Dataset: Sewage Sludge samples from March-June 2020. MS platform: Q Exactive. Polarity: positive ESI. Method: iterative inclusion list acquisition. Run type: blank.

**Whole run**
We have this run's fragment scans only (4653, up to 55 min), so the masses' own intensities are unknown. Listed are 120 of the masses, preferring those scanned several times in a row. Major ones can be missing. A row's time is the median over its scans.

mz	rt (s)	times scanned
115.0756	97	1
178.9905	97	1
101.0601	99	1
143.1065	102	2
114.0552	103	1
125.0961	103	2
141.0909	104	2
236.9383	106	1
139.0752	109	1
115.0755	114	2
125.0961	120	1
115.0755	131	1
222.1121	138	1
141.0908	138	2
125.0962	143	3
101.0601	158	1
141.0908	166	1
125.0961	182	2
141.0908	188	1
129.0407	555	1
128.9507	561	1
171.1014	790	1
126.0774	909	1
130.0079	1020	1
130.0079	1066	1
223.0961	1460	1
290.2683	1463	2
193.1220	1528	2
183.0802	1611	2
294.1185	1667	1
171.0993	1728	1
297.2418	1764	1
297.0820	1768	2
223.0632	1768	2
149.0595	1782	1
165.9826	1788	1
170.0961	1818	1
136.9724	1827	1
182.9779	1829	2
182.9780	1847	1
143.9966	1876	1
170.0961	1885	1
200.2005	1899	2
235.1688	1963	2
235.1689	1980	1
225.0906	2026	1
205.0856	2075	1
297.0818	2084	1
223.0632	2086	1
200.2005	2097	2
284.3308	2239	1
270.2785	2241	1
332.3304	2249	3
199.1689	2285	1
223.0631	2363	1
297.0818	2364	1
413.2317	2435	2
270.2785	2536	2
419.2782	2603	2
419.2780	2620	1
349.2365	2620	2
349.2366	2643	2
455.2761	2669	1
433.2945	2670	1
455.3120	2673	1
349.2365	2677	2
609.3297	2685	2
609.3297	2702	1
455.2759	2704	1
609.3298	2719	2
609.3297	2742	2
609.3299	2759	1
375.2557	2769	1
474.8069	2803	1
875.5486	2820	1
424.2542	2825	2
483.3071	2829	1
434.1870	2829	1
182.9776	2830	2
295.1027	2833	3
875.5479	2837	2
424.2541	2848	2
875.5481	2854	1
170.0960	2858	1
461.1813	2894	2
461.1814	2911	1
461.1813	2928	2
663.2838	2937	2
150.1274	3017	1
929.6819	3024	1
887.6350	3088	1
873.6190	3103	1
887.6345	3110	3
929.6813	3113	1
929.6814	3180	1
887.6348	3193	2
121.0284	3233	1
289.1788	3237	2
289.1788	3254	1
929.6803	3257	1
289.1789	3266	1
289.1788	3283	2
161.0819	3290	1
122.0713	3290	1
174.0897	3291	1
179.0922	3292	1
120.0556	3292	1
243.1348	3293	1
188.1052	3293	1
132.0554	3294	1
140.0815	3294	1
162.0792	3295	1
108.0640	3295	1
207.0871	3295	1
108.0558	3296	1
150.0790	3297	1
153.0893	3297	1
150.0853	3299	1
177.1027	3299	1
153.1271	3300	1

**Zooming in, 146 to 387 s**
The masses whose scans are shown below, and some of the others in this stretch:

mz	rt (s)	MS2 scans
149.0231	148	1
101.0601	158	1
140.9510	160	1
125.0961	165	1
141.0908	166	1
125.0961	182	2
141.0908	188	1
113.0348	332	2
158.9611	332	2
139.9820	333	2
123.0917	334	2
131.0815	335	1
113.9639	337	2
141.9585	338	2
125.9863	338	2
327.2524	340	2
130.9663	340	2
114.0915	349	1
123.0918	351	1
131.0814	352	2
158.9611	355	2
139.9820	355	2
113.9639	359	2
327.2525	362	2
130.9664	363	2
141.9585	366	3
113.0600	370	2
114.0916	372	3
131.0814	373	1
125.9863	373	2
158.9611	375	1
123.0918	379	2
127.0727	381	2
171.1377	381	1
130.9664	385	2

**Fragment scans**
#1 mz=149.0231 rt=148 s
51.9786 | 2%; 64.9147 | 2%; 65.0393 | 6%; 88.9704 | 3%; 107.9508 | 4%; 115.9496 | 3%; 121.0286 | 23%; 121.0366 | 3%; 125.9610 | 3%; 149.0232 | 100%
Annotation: The ion is C8H5O3+.
Peak formulas, by exact mass:
- 65.0393 C5H5+ loss of C3O3
- 121.0286 C7H5O2+ loss of CO
- 149.0232 C8H5O3+ (precursor)

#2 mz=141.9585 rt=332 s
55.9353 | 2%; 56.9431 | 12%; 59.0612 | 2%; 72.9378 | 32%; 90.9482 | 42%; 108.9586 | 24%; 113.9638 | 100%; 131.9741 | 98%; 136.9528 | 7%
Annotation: Reads as inorganic or metal-containing ion.

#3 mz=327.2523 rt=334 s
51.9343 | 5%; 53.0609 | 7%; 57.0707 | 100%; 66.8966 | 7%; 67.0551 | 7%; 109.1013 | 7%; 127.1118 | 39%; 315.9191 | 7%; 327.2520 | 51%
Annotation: Best ion formula, uncertain: C19H35O4+.
Peak formulas, by exact mass:
- 57.0707 C4H9+
- 67.0551 C5H7+
- 109.1013 C8H13+
- 127.1118 C8H15O+
- 327.2520 C19H35O4+ (precursor)

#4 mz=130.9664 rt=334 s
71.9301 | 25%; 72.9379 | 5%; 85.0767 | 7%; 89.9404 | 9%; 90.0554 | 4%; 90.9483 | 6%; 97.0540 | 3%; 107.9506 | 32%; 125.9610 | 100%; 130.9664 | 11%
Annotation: Reads as inorganic or metal-containing ion.

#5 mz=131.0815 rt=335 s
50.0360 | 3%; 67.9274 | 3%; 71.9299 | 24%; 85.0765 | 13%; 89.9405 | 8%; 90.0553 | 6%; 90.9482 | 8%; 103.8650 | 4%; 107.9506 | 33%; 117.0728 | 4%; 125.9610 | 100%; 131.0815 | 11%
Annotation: Ion C5H11N2O2+, likely [M+H]+ of C5H10N2O2; structure open. Some main peaks are unassigned, so the spectrum may be mixed.

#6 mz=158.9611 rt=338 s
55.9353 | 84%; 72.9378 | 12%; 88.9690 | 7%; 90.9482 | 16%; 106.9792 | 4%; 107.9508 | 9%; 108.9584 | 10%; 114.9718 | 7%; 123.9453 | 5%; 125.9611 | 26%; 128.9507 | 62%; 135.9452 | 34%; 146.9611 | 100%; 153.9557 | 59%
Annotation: Reads as inorganic or metal-containing ion.

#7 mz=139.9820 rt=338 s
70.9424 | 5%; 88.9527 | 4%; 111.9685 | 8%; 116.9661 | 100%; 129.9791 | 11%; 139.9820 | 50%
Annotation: Reads as inorganic or metal-containing ion.

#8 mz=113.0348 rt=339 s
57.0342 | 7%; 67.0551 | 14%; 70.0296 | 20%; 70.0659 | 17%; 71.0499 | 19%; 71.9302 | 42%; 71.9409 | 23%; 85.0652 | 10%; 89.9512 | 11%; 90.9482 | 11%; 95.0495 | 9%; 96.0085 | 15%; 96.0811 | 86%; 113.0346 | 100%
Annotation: Best ion formula, uncertain: C4H5N2O2+.

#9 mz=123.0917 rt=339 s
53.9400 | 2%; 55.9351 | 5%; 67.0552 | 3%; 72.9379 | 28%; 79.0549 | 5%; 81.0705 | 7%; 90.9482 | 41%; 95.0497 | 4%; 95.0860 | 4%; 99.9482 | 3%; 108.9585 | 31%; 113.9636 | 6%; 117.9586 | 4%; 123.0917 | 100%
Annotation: Best ion formula, uncertain: C7H11N2+. This spectrum alone may not be enough to confirm it. Some main peaks are unassigned, so the spectrum may be mixed.

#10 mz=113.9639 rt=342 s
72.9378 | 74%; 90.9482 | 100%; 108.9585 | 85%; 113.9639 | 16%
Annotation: Reads as iron adduct ion (FeC2H4NO+).

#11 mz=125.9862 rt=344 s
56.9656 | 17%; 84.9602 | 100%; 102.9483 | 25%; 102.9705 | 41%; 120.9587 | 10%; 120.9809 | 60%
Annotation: Reads as inorganic or metal-containing ion.

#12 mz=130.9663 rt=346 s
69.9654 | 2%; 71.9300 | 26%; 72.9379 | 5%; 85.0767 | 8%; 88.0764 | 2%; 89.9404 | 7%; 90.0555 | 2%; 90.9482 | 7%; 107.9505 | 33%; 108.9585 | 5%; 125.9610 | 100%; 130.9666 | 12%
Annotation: Reads as inorganic or metal-containing ion.

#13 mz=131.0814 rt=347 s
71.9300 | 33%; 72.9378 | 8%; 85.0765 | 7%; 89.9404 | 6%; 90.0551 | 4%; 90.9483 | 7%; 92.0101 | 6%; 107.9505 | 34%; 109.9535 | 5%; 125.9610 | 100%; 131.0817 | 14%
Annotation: Ion C5H11N2O2+, likely [M+H]+ of C5H10N2O2; structure open. Some main peaks are unassigned, so the spectrum may be mixed.

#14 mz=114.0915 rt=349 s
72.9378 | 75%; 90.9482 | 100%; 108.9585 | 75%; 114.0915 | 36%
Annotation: Best ion formula, uncertain: C6H12NO+. Some main peaks are unassigned, so the spectrum may be mixed.

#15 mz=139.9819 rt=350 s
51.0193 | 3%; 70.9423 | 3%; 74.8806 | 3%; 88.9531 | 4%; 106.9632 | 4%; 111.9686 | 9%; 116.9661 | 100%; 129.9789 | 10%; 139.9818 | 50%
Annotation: Reads as inorganic or metal-containing ion.

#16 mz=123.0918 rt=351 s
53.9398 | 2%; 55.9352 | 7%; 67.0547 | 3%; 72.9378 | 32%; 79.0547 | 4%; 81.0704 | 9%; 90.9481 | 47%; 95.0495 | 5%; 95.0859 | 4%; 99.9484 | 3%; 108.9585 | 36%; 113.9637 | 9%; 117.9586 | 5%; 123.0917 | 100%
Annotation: Best ion formula, uncertain: C7H11N2+. This spectrum alone may not be enough to confirm it. Some main peaks are unassigned, so the spectrum may be mixed.

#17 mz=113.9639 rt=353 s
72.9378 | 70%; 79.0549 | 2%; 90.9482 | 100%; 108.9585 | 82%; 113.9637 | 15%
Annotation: Reads as iron adduct ion (FeC2H4NO+).

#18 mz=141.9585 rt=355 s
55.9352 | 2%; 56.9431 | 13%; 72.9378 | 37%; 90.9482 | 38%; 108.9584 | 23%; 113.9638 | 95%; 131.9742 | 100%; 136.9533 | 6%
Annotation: Reads as inorganic or metal-containing ion.

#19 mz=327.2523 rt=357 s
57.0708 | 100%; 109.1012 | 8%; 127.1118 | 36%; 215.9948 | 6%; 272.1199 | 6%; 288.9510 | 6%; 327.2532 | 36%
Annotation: Best ion formula, uncertain: C19H35O4+.
Peak formulas, by exact mass:
- 57.0708 C4H9+
- 109.1012 C8H13+
- 127.1118 C8H15O+
- 327.2532 C19H35O4+ (precursor)

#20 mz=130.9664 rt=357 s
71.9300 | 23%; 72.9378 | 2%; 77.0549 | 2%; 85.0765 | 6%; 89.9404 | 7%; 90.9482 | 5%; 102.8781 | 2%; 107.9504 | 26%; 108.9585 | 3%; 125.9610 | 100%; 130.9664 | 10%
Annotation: Reads as inorganic or metal-containing ion.

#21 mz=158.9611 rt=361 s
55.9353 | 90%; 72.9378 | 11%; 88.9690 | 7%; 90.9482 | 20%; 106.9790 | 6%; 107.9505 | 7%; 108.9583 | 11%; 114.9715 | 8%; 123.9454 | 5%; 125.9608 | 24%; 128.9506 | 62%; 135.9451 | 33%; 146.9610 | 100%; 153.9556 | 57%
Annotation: Reads as inorganic or metal-containing ion.

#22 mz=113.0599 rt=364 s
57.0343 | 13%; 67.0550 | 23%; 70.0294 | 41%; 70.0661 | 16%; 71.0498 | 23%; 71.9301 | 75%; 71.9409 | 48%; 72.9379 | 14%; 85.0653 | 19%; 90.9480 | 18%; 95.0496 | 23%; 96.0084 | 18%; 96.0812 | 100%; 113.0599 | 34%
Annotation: Neutral losses: H2O to 95.0496, CO to 85.0653, C2H2O to 71.0498, CH2O2 to 67.0550. Formula: undetermined. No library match.

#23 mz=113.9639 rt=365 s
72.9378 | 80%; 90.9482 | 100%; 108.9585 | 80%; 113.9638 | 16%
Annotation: Reads as iron adduct ion (FeC2H4NO+).

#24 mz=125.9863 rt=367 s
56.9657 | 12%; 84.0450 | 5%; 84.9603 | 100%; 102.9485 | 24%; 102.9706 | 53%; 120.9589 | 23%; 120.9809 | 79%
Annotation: Reads as inorganic or metal-containing ion.

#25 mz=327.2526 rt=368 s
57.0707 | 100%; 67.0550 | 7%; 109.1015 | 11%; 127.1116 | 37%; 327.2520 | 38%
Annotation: Best ion formula, uncertain: C19H35O4+.
Peak formulas, by exact mass:
- 57.0707 C4H9+
- 67.0550 C5H7+
- 109.1015 C8H13+
- 127.1116 C8H15O+
- 327.2520 C19H35O4+ (precursor)

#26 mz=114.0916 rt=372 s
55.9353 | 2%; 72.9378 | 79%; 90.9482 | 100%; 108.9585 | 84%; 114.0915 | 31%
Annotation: Best ion formula, uncertain: C6H12NO+. Some main peaks are unassigned, so the spectrum may be mixed.

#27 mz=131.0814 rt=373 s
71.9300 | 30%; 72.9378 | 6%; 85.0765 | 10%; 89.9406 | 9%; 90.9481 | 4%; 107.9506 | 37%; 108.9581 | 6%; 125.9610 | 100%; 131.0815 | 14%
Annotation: Ion C5H11N2O2+, likely [M+H]+ of C5H10N2O2; structure open. Some main peaks are unassigned, so the spectrum may be mixed.

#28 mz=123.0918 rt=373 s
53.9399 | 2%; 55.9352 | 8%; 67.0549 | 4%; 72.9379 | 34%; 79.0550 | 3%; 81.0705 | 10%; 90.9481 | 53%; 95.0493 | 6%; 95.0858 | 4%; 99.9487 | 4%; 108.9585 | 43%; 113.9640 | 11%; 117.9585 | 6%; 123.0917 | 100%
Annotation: Best ion formula, uncertain: C7H11N2+. This spectrum alone may not be enough to confirm it. Some main peaks are unassigned, so the spectrum may be mixed.

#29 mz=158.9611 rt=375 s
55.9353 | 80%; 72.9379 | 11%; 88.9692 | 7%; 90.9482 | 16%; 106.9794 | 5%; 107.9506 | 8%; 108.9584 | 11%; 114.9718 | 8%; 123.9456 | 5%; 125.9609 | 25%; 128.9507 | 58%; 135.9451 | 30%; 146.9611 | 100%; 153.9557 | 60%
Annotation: Reads as inorganic or metal-containing ion.

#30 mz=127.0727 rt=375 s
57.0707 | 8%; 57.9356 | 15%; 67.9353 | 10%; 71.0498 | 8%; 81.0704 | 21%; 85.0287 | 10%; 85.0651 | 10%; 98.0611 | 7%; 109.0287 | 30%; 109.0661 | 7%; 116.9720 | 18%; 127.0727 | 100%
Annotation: Formula: undetermined. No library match.

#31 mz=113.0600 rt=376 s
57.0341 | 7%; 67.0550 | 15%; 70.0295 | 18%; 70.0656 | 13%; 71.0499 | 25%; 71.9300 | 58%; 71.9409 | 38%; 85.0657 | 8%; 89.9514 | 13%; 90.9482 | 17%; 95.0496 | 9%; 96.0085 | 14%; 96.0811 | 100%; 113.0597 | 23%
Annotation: Neutral losses: C2H2O to 71.0499, CH2O2 to 67.0550. Formula: undetermined. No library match.

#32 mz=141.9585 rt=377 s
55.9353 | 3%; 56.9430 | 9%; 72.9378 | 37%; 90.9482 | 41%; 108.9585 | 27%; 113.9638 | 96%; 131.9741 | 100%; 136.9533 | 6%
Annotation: Reads as inorganic or metal-containing ion.

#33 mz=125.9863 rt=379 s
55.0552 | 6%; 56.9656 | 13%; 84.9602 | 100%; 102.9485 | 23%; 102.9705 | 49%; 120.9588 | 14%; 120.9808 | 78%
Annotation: Reads as inorganic or metal-containing ion.

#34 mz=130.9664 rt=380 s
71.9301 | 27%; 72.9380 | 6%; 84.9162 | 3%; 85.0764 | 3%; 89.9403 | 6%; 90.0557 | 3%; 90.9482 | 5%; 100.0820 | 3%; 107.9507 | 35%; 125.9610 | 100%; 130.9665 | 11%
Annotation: Reads as inorganic or metal-containing ion.

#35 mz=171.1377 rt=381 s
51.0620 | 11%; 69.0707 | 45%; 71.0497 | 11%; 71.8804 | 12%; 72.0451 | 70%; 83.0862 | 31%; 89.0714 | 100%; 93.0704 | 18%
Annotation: Ion C10H19O2+, likely [M+H]+ of C10H18O2; structure open.

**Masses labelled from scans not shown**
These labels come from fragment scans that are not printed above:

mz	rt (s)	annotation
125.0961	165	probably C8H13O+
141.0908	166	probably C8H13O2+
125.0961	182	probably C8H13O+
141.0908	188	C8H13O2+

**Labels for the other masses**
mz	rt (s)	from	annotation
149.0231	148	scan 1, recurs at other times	C8H5O3+ (perhaps background, or a peak's tail)
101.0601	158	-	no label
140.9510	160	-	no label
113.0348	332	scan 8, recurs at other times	tentatively C4H5N2O2+ (perhaps background, or a peak's tail)
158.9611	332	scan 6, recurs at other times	probably an inorganic or metal-containing ion (perhaps background, or a peak's tail)
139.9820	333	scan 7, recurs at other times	probably an inorganic or metal-containing ion (perhaps background, or a peak's tail)
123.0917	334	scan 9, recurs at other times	tentatively C7H11N2+ (the spectrum may be mixed) (perhaps background, or a peak's tail)
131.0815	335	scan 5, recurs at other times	probably C5H10N2O2 [M+H]+ (the spectrum may be mixed) (perhaps background, or a peak's tail)
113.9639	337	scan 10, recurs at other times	probably an iron adduct ion (perhaps background, or a peak's tail)
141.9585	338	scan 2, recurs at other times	probably an inorganic or metal-containing ion (perhaps background, or a peak's tail)
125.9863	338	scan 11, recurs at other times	probably an inorganic or metal-containing ion (perhaps background, or a peak's tail)
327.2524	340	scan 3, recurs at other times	tentatively C19H35O4+ (perhaps background, or a peak's tail)
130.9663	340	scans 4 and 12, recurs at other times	probably an inorganic or metal-containing ion (perhaps background, or a peak's tail)
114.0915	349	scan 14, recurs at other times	tentatively C6H12NO+ (the spectrum may be mixed) (perhaps background, or a peak's tail)
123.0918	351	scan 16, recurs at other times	tentatively C7H11N2+ (the spectrum may be mixed) (perhaps background, or a peak's tail)
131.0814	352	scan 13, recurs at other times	probably C5H10N2O2 [M+H]+ (the spectrum may be mixed) (perhaps background, or a peak's tail)
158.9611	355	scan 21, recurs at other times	probably an inorganic or metal-containing ion (perhaps background, or a peak's tail)
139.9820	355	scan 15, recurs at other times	probably an inorganic or metal-containing ion (perhaps background, or a peak's tail)
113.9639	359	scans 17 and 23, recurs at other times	probably an iron adduct ion (perhaps background, or a peak's tail)
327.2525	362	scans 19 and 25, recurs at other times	tentatively C19H35O4+ (perhaps background, or a peak's tail)
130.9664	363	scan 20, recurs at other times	probably an inorganic or metal-containing ion (perhaps background, or a peak's tail)
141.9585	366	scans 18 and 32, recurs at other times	probably an inorganic or metal-containing ion (perhaps background, or a peak's tail)
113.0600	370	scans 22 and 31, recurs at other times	no label (perhaps background, or a peak's tail)
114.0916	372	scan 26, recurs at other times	tentatively C6H12NO+ (the spectrum may be mixed) (perhaps background, or a peak's tail)
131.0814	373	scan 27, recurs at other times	probably C5H10N2O2 [M+H]+ (the spectrum may be mixed) (perhaps background, or a peak's tail)
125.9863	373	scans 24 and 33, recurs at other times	probably an inorganic or metal-containing ion (perhaps background, or a peak's tail)
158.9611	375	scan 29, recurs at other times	probably an inorganic or metal-containing ion (perhaps background, or a peak's tail)
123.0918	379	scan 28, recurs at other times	tentatively C7H11N2+ (the spectrum may be mixed) (perhaps background, or a peak's tail)
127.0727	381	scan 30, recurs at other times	no label (perhaps background, or a peak's tail)
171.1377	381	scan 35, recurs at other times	probably C10H18O2 [M+H]+ (perhaps background, or a peak's tail)
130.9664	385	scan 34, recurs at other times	probably an inorganic or metal-containing ion (perhaps background, or a peak's tail)